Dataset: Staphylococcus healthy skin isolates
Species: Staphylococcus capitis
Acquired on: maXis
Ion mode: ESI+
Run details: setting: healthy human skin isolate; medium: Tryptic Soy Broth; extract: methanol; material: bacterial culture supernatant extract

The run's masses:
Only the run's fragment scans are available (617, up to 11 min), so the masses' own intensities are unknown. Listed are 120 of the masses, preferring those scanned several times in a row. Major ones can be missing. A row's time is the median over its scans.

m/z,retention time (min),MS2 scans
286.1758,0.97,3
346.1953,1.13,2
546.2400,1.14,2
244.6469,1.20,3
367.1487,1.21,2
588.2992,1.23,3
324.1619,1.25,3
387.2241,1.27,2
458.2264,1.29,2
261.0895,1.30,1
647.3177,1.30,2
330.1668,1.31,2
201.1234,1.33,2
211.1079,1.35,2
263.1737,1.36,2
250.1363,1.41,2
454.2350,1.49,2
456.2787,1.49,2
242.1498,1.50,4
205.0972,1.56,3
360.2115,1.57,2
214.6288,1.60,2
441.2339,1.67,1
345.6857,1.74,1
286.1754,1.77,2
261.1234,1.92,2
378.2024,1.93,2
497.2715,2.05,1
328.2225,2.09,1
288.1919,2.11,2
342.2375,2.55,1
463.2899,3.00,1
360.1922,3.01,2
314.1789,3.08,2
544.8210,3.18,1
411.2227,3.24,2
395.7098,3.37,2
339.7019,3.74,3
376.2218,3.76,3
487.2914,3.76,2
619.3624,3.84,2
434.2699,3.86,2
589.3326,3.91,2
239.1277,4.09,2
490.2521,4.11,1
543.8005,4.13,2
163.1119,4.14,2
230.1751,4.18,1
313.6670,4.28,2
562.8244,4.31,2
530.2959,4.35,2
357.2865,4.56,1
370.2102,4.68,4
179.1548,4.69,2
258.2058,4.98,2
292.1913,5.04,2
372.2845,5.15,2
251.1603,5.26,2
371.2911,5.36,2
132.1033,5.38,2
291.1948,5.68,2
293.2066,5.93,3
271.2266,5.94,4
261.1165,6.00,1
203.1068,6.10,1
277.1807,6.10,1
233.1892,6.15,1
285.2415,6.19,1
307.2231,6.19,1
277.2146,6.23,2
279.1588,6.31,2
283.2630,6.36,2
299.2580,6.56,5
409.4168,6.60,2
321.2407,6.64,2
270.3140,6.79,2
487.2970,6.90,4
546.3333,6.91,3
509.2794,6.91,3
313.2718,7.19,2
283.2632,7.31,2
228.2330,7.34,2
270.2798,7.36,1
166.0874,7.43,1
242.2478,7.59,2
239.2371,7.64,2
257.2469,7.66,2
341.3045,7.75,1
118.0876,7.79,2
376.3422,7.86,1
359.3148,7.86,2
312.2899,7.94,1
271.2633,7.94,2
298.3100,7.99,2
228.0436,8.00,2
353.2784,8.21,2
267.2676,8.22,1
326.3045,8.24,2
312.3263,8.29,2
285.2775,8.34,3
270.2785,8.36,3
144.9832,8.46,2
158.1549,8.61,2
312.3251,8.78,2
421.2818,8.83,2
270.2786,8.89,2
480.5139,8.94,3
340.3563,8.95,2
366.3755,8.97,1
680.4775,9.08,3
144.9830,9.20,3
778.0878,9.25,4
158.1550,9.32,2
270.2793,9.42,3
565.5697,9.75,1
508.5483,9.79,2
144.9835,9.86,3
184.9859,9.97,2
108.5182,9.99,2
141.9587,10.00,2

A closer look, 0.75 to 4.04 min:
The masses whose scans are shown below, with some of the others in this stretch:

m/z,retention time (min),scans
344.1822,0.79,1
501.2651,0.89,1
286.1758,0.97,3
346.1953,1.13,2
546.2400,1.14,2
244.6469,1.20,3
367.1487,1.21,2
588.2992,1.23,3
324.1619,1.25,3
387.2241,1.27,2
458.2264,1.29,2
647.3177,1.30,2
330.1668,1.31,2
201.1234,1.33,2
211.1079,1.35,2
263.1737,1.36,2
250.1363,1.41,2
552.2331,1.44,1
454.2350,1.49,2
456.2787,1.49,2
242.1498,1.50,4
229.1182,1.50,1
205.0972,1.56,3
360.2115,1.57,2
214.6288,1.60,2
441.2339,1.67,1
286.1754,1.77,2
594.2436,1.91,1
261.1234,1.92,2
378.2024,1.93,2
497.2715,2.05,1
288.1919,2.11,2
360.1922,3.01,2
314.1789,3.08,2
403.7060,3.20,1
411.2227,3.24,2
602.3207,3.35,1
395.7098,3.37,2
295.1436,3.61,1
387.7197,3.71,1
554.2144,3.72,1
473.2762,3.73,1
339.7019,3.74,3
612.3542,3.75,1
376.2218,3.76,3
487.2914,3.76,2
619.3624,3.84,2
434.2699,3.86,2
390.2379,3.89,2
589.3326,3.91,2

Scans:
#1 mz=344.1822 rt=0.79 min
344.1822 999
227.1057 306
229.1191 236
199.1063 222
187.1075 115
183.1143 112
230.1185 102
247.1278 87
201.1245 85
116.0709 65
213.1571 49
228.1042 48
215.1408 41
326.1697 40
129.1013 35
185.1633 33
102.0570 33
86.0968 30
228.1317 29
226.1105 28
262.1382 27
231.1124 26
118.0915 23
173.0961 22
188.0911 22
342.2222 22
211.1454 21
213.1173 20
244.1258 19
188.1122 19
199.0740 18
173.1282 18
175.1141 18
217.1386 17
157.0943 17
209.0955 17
C15H26N3O6+; most likely C15H25N3O6 as [M+H]+. No structure assigned.
Peak assignments: 86.0968 = C5H12N+; 116.0709 = C5H10NO2+; 129.1013 = C6H13N2O+; 173.0961 = C12H13O+; 173.1282 = C8H17N2O2+; 183.1143 = C9H15N2O2+; 185.1633 = C10H21N2O+; 187.1075 = C8H15N2O3+; 188.0911 = C8H14NO4+; 199.0740 = C13H11O2+; 199.1063 = C9H15N2O3+; 201.1245 = C9H17N2O3+; 211.1454 = C11H19N2O2+; 213.1571 = C11H21N2O2+; 228.1042 = C14H14NO2+; 228.1317 = C10H18N3O3+; 229.1191 = C10H17N2O4+; 230.1185 = C14H16NO2+; 231.1124 = C13H15N2O2+; 247.1278 = C10H19N2O5+ (loss of C5H7NO); 262.1382 = C10H20N3O5+ (loss of C5H6O); 326.1697 = C15H24N3O5+ (loss of H2O); 344.1822 = C15H26N3O6+ precursor

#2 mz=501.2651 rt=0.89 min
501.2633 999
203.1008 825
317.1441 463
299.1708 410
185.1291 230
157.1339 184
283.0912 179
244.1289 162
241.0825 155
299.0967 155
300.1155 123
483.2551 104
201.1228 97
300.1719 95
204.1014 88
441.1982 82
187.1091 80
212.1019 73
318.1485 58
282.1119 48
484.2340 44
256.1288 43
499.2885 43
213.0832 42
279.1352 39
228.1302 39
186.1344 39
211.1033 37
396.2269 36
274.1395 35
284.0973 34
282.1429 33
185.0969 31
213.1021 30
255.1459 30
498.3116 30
C21H37N6O8+; most likely C21H36N6O8 as [M+H]+. No structure assigned.
Peak assignments: 157.1339 = C8H17N2O+; 185.1291 = C9H17N2O2+; 187.1091 = C8H15N2O3+; 201.1228 = C9H17N2O3+; 211.1033 = C5H15N4O5+; 212.1019 = C9H14N3O3+; 213.0832 = C4H13N4O6+; 228.1302 = C5H18N5O5+; 244.1289 = C10H18N3O4+; 256.1288 = C11H18N3O4+; 274.1395 = C11H20N3O5+; 396.2269 = C18H30N5O5+; 441.1982 = C19H29N4O8+ (loss of C2H8N2); 483.2551 = C21H35N6O7+ (loss of H2O); 484.2340 = C21H34N5O8+ (loss of NH3); 501.2633 = C21H37N6O8+ precursor

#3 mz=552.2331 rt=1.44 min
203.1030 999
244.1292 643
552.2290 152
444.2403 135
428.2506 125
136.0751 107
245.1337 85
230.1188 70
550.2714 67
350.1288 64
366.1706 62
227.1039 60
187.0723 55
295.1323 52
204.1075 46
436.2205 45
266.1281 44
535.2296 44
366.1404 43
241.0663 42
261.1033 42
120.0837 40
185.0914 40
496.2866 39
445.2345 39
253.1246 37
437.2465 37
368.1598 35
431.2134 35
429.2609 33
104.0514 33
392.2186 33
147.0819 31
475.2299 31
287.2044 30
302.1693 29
C24H34N5O10+; most likely C24H33N5O10 as [M+H]+. No structure assigned. This scan alone may not settle the call.
Ranked candidates for C24H33N5O10 [M+H]+: CC(NC(=O)C(N)CC(=O)O)C(=O)NC(Cc1ccc(O)cc1)C(=O)N1CCCC1C(=O)NC(CO)C(=O)O: 0.39; something else: 0.61
Peak assignments: 136.0751 = C8H10NO+; 187.0723 = C7H11N2O4+; 203.1030 = C8H15N2O4+; 230.1188 = C14H16NO2+; 244.1292 = C10H18N3O4+; 266.1281 = C16H16N3O+; 295.1323 = C19H19O3+; 350.1288 = C11H20N5O8+; 366.1706 = C22H24NO4+; 552.2290 = C24H34N5O10+ precursor

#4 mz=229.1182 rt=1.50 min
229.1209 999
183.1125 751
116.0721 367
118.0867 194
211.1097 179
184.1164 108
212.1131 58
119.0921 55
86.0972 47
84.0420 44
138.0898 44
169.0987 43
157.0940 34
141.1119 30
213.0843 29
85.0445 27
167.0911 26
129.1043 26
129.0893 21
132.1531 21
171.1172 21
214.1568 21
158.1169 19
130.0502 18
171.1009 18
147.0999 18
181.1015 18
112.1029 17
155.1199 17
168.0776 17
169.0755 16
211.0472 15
Ion formula C10H17N2O4+; adduct and structure open. Likely class: Carboxylic acids and derivatives. May be an in-source fragment.
Peak assignments: 86.0972 = C5H12N+; 116.0721 = C5H10NO2+; 118.0867 = C5H12NO2+; 138.0898 = C8H12NO+ (loss of C2H5NO3); 169.0987 = C8H13N2O2+ (loss of C2H4O2); 183.1125 = C9H15N2O2+ (loss of CH2O2); 211.1097 = C10H15N2O3+ (loss of H2O)

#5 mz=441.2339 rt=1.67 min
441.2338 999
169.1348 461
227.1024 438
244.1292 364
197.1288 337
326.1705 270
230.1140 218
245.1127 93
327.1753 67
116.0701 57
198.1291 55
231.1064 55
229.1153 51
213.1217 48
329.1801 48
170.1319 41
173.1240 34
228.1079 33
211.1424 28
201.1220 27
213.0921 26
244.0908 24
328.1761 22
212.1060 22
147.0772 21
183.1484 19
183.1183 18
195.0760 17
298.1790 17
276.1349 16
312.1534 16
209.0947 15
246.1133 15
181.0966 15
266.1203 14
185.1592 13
C20H33N4O7+; most likely C20H32N4O7 as [M+H]+. No structure assigned.
Ranked candidates for C20H32N4O7 [M+H]+: CC(C)C(NC(=O)C1CCCN1)C(=O)NC(CCC(=O)O)C(=O)N1CCCC1C(=O)O (in silico): 0.14; something else: 0.86
Peak assignments: 116.0701 = C5H10NO2+; 147.0772 = C5H11N2O3+; 169.1348 = C9H17N2O+; 183.1484 = C10H19N2O+; 197.1288 = C10H17N2O2+; 198.1291 = C14H16N+; 201.1220 = C9H17N2O3+; 211.1424 = C11H19N2O2+; 212.1060 = C14H14NO+; 213.0921 = C14H13O2+; 213.1217 = C10H17N2O3+; 227.1024 = C10H15N2O4+; 230.1140 = C9H16N3O4+; 231.1064 = C8H15N4O4+; 244.0908 = C9H14N3O5+; 244.1292 = C10H18N3O4+; 245.1127 = C10H17N2O5+; 326.1705 = C15H24N3O5+; 329.1801 = C14H25N4O5+; 441.2338 = C20H33N4O7+ precursor

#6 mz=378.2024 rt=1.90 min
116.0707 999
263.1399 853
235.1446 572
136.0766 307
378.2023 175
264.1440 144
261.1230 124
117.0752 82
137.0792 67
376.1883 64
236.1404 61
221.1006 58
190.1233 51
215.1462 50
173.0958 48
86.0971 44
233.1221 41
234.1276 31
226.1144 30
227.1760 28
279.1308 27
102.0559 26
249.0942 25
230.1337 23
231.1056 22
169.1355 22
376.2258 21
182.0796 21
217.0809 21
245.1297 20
C19H28N3O5+; most likely C19H27N3O5 as [M+H]+. No structure assigned.
Ranked candidates for C19H27N3O5 [M+H]+: Val-Tyr-Pro, CC(C)C(N)C(=O)NC(Cc1ccc(O)cc1)C(=O)N1CCCC1C(=O)O: 0.13; Tyr-Val-Pro, CC(C)C(NC(=O)C(N)Cc1ccc(O)cc1)C(=O)N1CCCC1C(=O)O: 0.04; something else: 0.83
Peak assignments: 86.0971 = C5H12N+; 116.0707 = C5H10NO2+; 136.0766 = C8H10NO+; 173.0958 = C12H13O+; 190.1233 = C12H16NO+; 235.1446 = C13H19N2O2+; 261.1230 = C14H17N2O3+; 263.1399 = C14H19N2O3+; 378.2023 = C19H28N3O5+ precursor

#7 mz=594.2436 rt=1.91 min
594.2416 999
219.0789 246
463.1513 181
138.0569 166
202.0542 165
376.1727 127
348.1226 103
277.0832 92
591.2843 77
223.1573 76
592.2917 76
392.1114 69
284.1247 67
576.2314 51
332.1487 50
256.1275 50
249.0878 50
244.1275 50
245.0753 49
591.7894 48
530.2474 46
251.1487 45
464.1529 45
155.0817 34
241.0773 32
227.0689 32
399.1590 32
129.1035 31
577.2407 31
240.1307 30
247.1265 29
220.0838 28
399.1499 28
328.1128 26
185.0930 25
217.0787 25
C23H40N5O11S+; most likely C23H39N5O11S as [M+H]+. No structure assigned.
Peak assignments: 129.1035 = C6H13N2O+; 155.0817 = C7H11N2O2+; 185.0930 = C8H13N2O3+; 240.1307 = C6H18N5O5+; 576.2314 = C23H38N5O10S+ (loss of H2O); 594.2416 = C23H40N5O11S+ precursor

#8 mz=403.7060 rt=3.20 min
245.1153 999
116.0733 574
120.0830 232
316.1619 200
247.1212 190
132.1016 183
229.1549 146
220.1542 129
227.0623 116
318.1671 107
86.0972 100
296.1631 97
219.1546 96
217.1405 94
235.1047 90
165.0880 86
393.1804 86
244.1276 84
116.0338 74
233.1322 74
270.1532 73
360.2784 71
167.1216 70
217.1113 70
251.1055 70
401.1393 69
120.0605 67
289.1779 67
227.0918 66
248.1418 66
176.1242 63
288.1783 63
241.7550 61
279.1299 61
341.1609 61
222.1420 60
By mass alone: 116.0338 C4H6NO3+, 86.0972 C5H12N+.

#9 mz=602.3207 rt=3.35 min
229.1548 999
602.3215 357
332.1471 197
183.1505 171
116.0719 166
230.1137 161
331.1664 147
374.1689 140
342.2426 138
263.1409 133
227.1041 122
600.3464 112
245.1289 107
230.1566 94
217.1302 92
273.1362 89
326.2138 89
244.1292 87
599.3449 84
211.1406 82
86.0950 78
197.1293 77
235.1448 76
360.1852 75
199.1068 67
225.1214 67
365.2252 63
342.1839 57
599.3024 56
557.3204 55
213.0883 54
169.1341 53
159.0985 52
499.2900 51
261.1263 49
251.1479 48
By mass alone: 116.0719 C5H10NO2+, 86.0950 C5H12N+.

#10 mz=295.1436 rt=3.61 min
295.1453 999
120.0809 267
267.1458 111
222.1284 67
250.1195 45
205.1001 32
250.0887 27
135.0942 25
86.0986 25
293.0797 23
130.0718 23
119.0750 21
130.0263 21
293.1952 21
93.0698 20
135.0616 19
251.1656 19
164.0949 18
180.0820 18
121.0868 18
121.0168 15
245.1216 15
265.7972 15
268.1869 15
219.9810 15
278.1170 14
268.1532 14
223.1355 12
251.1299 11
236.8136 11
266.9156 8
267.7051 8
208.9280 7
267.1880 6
Ion formula probably C18H19N2O2+.
Peak assignments: 93.0698 = C7H9+; 120.0809 = C8H10N+; 180.0820 = C13H10N+; 205.1001 = C16H13+ (loss of C2H6N2O2); 222.1284 = C16H16N+ (loss of C2H3NO2); 250.0887 = C16H12NO2+ (loss of C2H7N); 250.1195 = C17H16NO+ (loss of CH3NO); 267.1458 = C17H19N2O+ (loss of CO); 278.1170 = C18H16NO2+ (loss of NH3); 295.1453 = C18H19N2O2+ precursor

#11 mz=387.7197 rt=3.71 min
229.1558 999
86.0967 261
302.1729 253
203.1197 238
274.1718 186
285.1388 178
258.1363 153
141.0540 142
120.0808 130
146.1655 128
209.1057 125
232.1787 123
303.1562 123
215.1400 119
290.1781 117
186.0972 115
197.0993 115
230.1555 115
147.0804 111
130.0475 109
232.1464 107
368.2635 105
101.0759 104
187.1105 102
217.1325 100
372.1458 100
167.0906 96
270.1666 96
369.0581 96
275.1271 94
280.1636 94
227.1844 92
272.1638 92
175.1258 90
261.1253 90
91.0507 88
By mass alone: 146.1655 C7H20N3+, 86.0967 C5H12N+. Possible markers: 86.0967 (leucine or isoleucine immonium).

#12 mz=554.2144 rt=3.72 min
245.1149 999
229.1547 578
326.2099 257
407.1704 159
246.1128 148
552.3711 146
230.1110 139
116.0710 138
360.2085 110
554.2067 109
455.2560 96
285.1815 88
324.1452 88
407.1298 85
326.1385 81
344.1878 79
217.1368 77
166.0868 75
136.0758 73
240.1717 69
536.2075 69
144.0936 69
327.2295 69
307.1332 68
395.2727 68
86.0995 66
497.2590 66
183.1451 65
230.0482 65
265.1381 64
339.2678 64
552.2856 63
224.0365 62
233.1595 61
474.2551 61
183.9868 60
Precursor loses C12H20O10 to 230.1110. By mass alone: 116.0710 C5H10NO2+.

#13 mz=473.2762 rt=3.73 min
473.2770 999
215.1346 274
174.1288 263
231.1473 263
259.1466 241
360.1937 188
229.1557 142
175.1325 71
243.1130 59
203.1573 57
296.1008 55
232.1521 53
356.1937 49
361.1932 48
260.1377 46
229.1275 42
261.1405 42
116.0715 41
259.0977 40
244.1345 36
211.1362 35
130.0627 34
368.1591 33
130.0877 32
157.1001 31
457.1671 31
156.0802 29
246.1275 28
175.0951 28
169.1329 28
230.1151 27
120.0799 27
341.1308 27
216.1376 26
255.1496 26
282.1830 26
Ion formula probably C25H37N4O5+.
Peak assignments: 116.0715 = C5H10NO2+; 120.0799 = C8H10N+; 130.0877 = C6H12NO2+; 156.0802 = C11H10N+; 157.1001 = C12H13+; 169.1329 = C9H17N2O+; 174.1288 = C12H16N+; 175.0951 = C8H15O4+; 229.1275 = C9H17N4O3+; 243.1130 = C14H15N2O2+; 244.1345 = C15H18NO2+; 246.1275 = C18H16N+; 255.1496 = C16H19N2O+; 260.1377 = C14H18N3O2+; 356.1937 = C20H26N3O3+; 361.1932 = C23H25N2O2+; 473.2770 = C25H37N4O5+ precursor

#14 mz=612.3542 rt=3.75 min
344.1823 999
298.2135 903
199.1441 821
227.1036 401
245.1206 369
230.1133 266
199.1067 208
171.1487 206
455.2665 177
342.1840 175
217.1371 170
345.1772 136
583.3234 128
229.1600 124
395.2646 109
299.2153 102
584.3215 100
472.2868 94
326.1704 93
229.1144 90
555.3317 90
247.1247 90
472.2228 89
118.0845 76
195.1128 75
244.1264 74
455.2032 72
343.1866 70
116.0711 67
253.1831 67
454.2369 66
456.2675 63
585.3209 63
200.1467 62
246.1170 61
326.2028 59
Precursor loses C2H4 to 584.3215. By mass alone: 118.0845 C5H12NO2+, 116.0711 C5H10NO2+.

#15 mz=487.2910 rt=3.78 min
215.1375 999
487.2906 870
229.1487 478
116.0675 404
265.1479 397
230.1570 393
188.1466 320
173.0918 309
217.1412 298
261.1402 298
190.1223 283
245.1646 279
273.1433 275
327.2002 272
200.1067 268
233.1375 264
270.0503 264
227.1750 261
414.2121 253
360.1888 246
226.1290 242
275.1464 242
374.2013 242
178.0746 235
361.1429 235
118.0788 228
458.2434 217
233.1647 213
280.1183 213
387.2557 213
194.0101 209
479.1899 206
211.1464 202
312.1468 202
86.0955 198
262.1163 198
C26H39N4O5+; most likely C26H38N4O5 as [M+H]+. No structure assigned. This scan alone may not settle the call.
Peak assignments: 86.0955 = C5H12N+; 173.0918 = C7H13N2O3+; 190.1223 = C12H16NO+; 200.1067 = C13H14NO+; 211.1464 = C16H19+; 215.1375 = C10H19N2O3+; 227.1750 = C12H23N2O2+; 233.1647 = C14H21N2O+; 245.1646 = C15H21N2O+; 261.1402 = C18H17N2+; 262.1163 = C13H16N3O3+; 265.1479 = C9H21N4O5+; 273.1433 = C12H21N2O5+; 280.1183 = C14H18NO5+; 327.2002 = C15H27N4O4+; 360.1888 = C19H26N3O4+; 487.2906 = C26H39N4O5+ precursor

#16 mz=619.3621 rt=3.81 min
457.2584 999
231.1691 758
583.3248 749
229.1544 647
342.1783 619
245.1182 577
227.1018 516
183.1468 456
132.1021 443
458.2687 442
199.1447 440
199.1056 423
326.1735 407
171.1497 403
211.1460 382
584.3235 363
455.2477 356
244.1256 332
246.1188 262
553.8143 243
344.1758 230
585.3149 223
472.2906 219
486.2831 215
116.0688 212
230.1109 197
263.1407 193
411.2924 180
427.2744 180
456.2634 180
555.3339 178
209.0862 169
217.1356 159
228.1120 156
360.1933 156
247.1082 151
Precursor loses H2O + NH3 to 584.3235. By mass alone: 116.0688 C5H10NO2+.

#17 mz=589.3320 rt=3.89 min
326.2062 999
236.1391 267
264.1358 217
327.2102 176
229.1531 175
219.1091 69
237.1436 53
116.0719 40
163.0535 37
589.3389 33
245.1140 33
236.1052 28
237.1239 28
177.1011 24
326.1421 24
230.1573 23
C29H45N6O7+; most likely C29H44N6O7 as [M+H]+. No structure assigned.
Peak assignments: 219.1091 = C7H15N4O4+; 229.1531 = C11H21N2O3+; 236.1391 = C12H18N3O2+; 589.3389 = C29H45N6O7+ precursor

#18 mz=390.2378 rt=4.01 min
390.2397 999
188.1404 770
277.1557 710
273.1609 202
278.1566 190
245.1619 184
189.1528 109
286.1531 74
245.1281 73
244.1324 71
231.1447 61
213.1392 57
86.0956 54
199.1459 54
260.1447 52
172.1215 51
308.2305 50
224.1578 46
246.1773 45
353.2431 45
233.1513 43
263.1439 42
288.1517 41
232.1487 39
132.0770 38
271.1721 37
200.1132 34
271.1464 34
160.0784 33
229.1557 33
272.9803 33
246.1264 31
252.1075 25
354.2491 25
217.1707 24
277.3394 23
Ion formula probably C21H32N3O4+. This scan alone may not settle the call.
Peak assignments: 86.0956 = C5H12N+; 132.0770 = C4H10N3O2+; 213.1392 = C14H17N2+; 224.1578 = C8H22N3O4+; 244.1324 = C15H18NO2+; 245.1281 = C14H17N2O2+; 260.1447 = C19H18N+; 263.1439 = C19H19O+; 271.1464 = C16H19N2O2+; 271.1721 = C18H23O2+; 273.1609 = C16H21N2O2+; 286.1531 = C16H20N3O2+; 288.1517 = C19H18N3+; 308.2305 = C17H30N3O2+ (loss of C4H2O2); 390.2397 = C21H32N3O4+ precursor

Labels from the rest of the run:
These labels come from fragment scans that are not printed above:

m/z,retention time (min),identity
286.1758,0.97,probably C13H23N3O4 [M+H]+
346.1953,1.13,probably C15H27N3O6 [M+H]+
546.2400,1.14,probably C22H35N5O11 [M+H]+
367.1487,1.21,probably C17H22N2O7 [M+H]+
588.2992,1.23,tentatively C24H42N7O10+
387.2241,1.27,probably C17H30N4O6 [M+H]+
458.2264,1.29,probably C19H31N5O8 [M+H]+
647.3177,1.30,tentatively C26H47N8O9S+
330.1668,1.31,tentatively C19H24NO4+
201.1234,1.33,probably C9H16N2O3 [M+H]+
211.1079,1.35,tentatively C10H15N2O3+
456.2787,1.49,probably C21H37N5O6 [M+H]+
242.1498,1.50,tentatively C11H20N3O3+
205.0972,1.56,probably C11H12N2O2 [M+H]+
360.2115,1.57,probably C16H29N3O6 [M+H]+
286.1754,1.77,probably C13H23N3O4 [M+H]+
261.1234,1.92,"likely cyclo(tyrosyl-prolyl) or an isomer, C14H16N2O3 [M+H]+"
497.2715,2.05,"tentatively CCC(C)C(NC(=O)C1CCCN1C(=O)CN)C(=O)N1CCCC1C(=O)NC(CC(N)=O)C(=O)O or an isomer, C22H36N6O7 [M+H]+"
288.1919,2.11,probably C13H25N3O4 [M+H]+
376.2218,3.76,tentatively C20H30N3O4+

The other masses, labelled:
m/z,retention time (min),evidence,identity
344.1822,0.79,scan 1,probably C15H25N3O6 [M+H]+
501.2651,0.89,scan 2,probably C21H36N6O8 [M+H]+
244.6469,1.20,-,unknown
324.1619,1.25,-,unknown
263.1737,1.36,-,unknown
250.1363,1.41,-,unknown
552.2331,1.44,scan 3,probably C24H33N5O10 [M+H]+
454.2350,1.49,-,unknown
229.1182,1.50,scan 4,C10H17N2O4+
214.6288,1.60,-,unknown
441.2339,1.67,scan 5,probably C20H32N4O7 [M+H]+
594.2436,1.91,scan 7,probably C23H39N5O11S [M+H]+
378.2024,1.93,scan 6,probably C19H27N3O5 [M+H]+
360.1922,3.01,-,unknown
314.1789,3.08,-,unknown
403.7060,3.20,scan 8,unknown
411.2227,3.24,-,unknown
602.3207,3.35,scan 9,unknown
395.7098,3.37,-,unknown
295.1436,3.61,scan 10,tentatively C18H19N2O2+
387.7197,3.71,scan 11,unknown
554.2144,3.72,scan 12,unknown
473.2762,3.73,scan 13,tentatively C25H37N4O5+
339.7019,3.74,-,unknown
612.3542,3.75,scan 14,unknown
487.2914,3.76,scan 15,probably C26H38N4O5 [M+H]+
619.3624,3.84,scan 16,unknown
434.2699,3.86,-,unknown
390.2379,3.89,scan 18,tentatively C21H32N3O4+
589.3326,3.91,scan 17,probably C29H44N6O7 [M+H]+